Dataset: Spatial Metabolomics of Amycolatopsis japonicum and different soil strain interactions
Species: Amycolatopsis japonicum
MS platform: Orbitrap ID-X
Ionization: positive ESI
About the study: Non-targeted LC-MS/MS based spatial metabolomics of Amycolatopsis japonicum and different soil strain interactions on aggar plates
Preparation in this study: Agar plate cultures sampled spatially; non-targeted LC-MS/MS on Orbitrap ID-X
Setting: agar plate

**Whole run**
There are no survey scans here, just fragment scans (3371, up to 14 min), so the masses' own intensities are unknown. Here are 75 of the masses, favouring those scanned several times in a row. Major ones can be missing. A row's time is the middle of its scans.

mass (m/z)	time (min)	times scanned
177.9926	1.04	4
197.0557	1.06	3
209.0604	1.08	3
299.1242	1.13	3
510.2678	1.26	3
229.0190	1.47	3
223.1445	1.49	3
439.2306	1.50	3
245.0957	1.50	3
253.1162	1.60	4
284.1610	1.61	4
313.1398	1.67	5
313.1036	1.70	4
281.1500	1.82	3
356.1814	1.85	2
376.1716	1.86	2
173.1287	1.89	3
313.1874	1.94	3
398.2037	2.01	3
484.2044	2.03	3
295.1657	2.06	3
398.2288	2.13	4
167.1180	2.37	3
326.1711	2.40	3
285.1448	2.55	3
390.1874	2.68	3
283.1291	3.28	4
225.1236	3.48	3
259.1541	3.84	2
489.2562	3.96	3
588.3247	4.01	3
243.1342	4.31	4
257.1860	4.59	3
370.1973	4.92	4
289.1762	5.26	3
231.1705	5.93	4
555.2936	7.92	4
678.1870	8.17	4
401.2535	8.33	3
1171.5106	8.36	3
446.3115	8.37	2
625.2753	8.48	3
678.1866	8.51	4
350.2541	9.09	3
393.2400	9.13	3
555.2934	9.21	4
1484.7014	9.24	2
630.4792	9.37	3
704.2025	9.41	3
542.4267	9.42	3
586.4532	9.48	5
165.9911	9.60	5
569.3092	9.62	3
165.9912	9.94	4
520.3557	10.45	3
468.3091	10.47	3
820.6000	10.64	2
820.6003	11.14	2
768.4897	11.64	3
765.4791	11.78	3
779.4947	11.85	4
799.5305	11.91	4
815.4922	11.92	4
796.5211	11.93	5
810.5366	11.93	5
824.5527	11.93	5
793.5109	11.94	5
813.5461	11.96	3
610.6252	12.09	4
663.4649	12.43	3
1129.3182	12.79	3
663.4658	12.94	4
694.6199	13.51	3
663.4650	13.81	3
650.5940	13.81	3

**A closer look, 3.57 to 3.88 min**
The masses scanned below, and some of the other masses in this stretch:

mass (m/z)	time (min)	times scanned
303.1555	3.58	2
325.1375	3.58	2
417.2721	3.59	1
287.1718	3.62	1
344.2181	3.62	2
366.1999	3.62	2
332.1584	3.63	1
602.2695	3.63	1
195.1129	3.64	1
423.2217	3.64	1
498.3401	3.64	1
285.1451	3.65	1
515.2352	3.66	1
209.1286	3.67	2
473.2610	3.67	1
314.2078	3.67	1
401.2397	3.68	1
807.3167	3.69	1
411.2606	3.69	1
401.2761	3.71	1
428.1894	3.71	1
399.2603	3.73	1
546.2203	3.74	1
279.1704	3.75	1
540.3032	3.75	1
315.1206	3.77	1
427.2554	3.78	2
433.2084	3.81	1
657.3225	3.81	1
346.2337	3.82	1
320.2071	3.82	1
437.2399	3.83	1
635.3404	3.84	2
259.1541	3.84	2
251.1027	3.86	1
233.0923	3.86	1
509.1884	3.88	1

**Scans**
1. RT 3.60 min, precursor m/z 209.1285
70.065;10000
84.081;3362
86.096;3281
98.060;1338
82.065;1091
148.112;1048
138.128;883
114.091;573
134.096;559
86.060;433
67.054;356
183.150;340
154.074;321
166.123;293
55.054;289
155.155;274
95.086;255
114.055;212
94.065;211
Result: Ion formula C11H17N2O2+; adduct and structure open. (p = 0.99). Likely class: Carboxylic acids and derivatives.
Peak formulas, by exact mass:
148.112 C10H14N+ (CH3NO2 lost)
138.128 C9H16N+ (C2HNO2 lost)
134.096 C9H12N+ (C2H5NO2 lost)
114.091 C6H12NO+ (C5H5NO lost)
98.060 C5H8NO+
86.096 C5H12N+
86.060 C4H8NO+
84.081 C5H10N+
82.065 C5H8N+
70.065 C4H8N+

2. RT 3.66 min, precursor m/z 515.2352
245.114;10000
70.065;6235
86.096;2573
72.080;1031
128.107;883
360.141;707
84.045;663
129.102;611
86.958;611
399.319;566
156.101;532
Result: Tentative composition C22H35N4O10+.

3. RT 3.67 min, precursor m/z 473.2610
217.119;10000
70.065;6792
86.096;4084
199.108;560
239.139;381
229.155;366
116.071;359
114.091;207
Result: Ion formula C21H37N4O8+; adduct and structure open. (p = 0.99). Likely class: Polypeptides.
Peak formulas, by exact mass:
217.119 C9H17N2O4+
199.108 C9H15N2O3+
86.096 C5H12N+
70.065 C4H8N+

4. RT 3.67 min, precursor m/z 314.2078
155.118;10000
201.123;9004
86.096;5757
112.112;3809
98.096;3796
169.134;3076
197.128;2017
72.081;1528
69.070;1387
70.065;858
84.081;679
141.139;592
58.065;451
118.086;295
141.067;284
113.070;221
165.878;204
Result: C15H28N3O4+; most likely C15H27N3O4 as [M+H]+. No structure assigned. (p = 0.77). Likely class: Carboxylic acids and derivatives.
Peak formulas, by exact mass:
201.123 C9H17N2O3+
197.128 C10H17N2O2+
169.134 C9H17N2O+
155.118 C8H15N2O+
141.139 C8H17N2+
112.112 C7H14N+
98.096 C6H12N+
86.096 C5H12N+
84.081 C5H10N+
72.081 C4H10N+
70.065 C4H8N+
69.070 C5H9+
58.065 C3H8N+

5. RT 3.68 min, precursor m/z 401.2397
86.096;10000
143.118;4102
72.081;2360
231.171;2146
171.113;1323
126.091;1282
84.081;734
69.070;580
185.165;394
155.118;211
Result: C18H33N4O6+; most likely C18H32N4O6 as [M+H]+. No structure assigned. (p = 0.97).
Peak formulas, by exact mass:
231.171 C11H23N2O3+
171.113 C8H15N2O2+
143.118 C7H15N2O+
126.091 C7H12NO+
86.096 C5H12N+
84.081 C5H10N+
72.081 C4H10N+
69.070 C5H9+

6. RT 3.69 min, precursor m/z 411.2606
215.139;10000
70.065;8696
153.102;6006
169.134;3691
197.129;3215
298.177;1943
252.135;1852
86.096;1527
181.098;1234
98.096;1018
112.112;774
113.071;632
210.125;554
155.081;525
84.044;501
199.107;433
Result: C20H35N4O5+; most likely C20H34N4O5 as [M+H]+. No structure assigned. (p = 0.97). Likely class: Polypeptides.
Peak formulas, by exact mass:
252.135 C12H18N3O3+
215.139 C10H19N2O3+
199.107 C9H15N2O3+
197.129 C10H17N2O2+
181.098 C9H13N2O2+
169.134 C9H17N2O+
155.081 C7H11N2O2+
153.102 C8H13N2O+
113.071 C5H9N2O+
112.112 C7H14N+
98.096 C6H12N+
86.096 C5H12N+
84.044 C4H6NO+
70.065 C4H8N+

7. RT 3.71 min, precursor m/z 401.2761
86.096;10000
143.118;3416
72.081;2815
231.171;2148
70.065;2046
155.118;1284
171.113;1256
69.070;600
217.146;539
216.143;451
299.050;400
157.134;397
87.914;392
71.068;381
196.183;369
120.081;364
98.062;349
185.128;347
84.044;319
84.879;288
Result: C19H37N4O5+; most likely C19H36N4O5 as [M+H]+. No structure assigned. (p = 0.96).
Peak formulas, by exact mass:
231.171 C11H23N2O3+
171.113 C8H15N2O2+
155.118 C8H15N2O+
143.118 C7H15N2O+
86.096 C5H12N+
72.081 C4H10N+
70.065 C4H8N+
69.070 C5H9+

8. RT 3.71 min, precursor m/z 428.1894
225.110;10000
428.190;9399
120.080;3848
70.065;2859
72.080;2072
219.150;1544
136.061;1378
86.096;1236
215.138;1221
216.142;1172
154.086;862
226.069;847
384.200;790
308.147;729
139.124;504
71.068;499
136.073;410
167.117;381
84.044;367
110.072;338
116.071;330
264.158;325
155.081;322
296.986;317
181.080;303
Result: Losses from the precursor: C8H13NO5 to 225.110. By mass alone: 154.086 C8H12NO2+, 136.061 C5H6N5+, 120.080 C8H10N+, 86.096 C5H12N+, 72.080 C4H10N+, 70.065 C4H8N+.

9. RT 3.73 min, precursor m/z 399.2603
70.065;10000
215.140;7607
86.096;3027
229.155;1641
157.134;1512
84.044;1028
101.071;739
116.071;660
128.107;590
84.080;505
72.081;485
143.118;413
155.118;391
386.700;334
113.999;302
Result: C19H35N4O5+; most likely C19H34N4O5 as [M+H]+. No structure assigned. (p = 0.97). Likely class: Polypeptides.
Candidates for C19H34N4O5 [M+H]+, with the chance of each:
CCC(C)C(NC(=O)C(C)N)C(=O)N1CCCC1C(=O)NC(C(=O)O)C(C)C (in silico), p=13%
not listed, p=87%
Peak formulas, by exact mass:
229.155 C11H21N2O3+
215.140 C10H19N2O3+
157.134 C8H17N2O+
143.118 C7H15N2O+
128.107 C7H14NO+
116.071 C5H10NO2+
101.071 C4H9N2O+
86.096 C5H12N+
84.080 C5H10N+
84.044 C4H6NO+
72.081 C4H10N+
70.065 C4H8N+

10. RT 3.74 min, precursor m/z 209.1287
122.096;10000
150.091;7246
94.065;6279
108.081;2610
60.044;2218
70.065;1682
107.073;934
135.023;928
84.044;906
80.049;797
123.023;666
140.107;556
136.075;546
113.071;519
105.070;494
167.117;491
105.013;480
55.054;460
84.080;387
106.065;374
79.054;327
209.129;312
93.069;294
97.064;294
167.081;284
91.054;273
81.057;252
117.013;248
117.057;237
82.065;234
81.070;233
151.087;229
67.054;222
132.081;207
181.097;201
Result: Ion formula C11H17N2O2+; adduct and structure open. (p = 0.99).
Peak formulas, by exact mass:
209.129 precursor
167.117 C9H15N2O+ (C2H2O lost)
150.091 C9H12NO+ (C2H5NO lost)
140.107 C8H14NO+ (C3H3NO lost)
136.075 C8H10NO+ (C3H7NO lost)
122.096 C8H12N+ (C3H5NO2 lost)
113.071 C5H9N2O+ (C6H8O lost)
108.081 C7H10N+
105.070 C8H9+
94.065 C6H8N+
84.044 C4H6NO+
80.049 C5H6N+
70.065 C4H8N+
60.044 C2H6NO+
55.054 C4H7+

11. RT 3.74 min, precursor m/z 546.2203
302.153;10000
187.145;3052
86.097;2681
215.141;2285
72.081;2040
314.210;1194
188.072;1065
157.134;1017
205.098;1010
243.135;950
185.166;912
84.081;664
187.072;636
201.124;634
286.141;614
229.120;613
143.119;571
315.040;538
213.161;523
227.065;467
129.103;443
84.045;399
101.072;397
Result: By mass alone: 86.097 C5H12N+, 84.081 C5H10N+, 72.081 C4H10N+.

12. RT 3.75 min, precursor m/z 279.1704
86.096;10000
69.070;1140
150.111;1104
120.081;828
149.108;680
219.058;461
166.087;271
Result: C15H23N2O3+; most likely C15H22N2O3 as [M+H]+. No structure assigned. (p = 0.97). Likely class: Carboxylic acids and derivatives.
Candidates for C15H22N2O3 [M+H]+, with the chance of each:
H-Ile-Phe, CCC(C)C(N)C(=O)NC(Cc1ccccc1)C(=O)O, p=17%
H-Leu-Phe-OH, CC(C)CC(N)C(=O)NC(Cc1ccccc1)C(=O)O, p=6%
not listed, p=77%
Peak formulas, by exact mass:
149.108 C9H13N2+
120.081 C8H10N+
86.096 C5H12N+
69.070 C5H9+

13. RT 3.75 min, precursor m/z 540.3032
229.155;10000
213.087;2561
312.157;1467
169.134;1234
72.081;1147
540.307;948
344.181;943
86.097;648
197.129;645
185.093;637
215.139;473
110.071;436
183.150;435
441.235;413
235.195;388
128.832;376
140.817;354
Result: C25H42N5O8+; most likely C25H41N5O8 as [M+H]+. No structure assigned. (p = 0.96). Likely class: Carboxylic acids and derivatives.
Peak formulas, by exact mass:
540.307 precursor
344.181 C15H26N3O6+
312.157 C16H24O6+•
229.155 C11H21N2O3+
215.139 C10H19N2O3+
213.087 C9H13N2O4+
197.129 C10H17N2O2+
183.150 C10H19N2O+
169.134 C9H17N2O+
110.071 C5H8N3+
86.097 C5H12N+
72.081 C4H10N+

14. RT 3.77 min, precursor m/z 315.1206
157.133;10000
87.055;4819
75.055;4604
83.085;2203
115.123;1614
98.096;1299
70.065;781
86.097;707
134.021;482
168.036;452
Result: By mass alone: 157.133 C8H17N2O+, 115.123 C6H15N2+, 98.096 C6H12N+, 87.055 C3H7N2O+, 86.097 C5H12N+, 83.085 C6H11+, 75.055 C2H7N2O+, 70.065 C4H8N+.

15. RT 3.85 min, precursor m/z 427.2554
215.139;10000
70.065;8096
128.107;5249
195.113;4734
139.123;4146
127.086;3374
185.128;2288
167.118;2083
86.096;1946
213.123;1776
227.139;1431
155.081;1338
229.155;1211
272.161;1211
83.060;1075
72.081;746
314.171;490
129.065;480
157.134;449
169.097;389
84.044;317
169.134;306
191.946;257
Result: C20H35N4O6+; most likely C20H34N4O6 as [M+H]+. No structure assigned. (p = 0.88). Likely class: Polypeptides.
Candidates for C20H34N4O6 [M+H]+, with the chance of each:
CC(=O)NC(CC(C)C)C(=O)NCC(=O)N1CCCC1C(=O)NC(C(=O)O)C(C)C (in silico), p=12%
not listed, p=88%
Peak formulas, by exact mass:
314.171 C14H24N3O5+
272.161 C12H22N3O4+
229.155 C11H21N2O3+
227.139 C11H19N2O3+
215.139 C10H19N2O3+
213.123 C10H17N2O3+
195.113 C10H15N2O2+
185.128 C9H17N2O2+
167.118 C9H15N2O+
157.134 C8H17N2O+
155.081 C7H11N2O2+
139.123 C8H15N2+
129.065 C5H9N2O2+
128.107 C7H14NO+
127.086 C6H11N2O+
86.096 C5H12N+
83.060 C4H7N2+
72.081 C4H10N+
70.065 C4H8N+

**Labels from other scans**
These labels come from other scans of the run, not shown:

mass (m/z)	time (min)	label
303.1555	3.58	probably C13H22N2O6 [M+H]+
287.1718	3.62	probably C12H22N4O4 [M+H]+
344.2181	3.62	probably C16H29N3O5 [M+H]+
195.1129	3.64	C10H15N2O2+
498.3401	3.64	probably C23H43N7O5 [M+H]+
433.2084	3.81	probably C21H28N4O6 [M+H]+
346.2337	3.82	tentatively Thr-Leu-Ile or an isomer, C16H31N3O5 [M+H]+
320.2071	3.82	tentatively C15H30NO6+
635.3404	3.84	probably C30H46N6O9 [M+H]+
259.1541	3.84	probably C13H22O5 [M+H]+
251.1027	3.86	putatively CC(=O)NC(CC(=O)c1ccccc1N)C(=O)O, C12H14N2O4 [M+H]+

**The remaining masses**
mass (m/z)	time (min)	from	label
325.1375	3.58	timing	probably [M+Na]+ of the molecule that gives 303.1555 (C13H22N2O6)
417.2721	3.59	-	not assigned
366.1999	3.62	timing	probably [M+Na]+ of the molecule that gives 344.2181 (C16H29N3O5)
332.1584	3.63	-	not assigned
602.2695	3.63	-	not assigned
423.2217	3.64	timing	probably [M+Na]+ of the molecule that gives 401.2397 (C18H32N4O6)
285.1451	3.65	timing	probably [M+H-H2O]+ of the molecule that gives 303.1555 (C13H22N2O6)
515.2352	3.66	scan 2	tentatively C22H35N4O10+
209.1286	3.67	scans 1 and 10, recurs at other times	C11H17N2O2+ (perhaps background, or a peak's tail)
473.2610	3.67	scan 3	C21H37N4O8+
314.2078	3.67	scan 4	probably C15H27N3O4 [M+H]+
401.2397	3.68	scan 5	probably C18H32N4O6 [M+H]+
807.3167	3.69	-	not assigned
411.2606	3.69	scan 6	probably C20H34N4O5 [M+H]+
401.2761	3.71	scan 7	probably C19H36N4O5 [M+H]+
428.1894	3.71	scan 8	not assigned
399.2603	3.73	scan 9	probably C19H34N4O5 [M+H]+
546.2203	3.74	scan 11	not assigned
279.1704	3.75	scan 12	probably C15H22N2O3 [M+H]+
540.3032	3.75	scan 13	probably C25H41N5O8 [M+H]+
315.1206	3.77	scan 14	not assigned
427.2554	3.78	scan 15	probably C20H34N4O6 [M+H]+
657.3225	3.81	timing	probably [M+Na]+ of the molecule that gives 635.3404 (C30H46N6O9)
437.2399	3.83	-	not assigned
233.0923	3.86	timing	probably [M+H-H2O]+ of the molecule that gives 251.1027 (putatively CC(=O)NC(CC(=O)c1ccccc1N)C(=O)O)
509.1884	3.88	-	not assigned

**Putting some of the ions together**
- At 3.58 min, 3 masses probably come from one molecule, C13H22N2O6: 303.1555 [M+H]+, 325.1375 [M+Na]+ and 285.1451 [M+H-H2O]+.
- At 3.62 min, 2 masses probably come from one molecule, C16H29N3O5: 344.2181 [M+H]+ and 366.1999 [M+Na]+.
- At 3.68 min, 2 masses probably come from one molecule, C18H32N4O6: 401.2397 [M+H]+ and 423.2217 [M+Na]+.
- At 3.84 min, 2 masses probably come from one molecule, C30H46N6O9: 635.3404 [M+H]+ and 657.3225 [M+Na]+.
- At 3.86 min, 2 masses probably come from one molecule, putatively CC(=O)NC(CC(=O)c1ccccc1N)C(=O)O (C12H14N2O4): 251.1027 [M+H]+ and 233.0923 [M+H-H2O]+.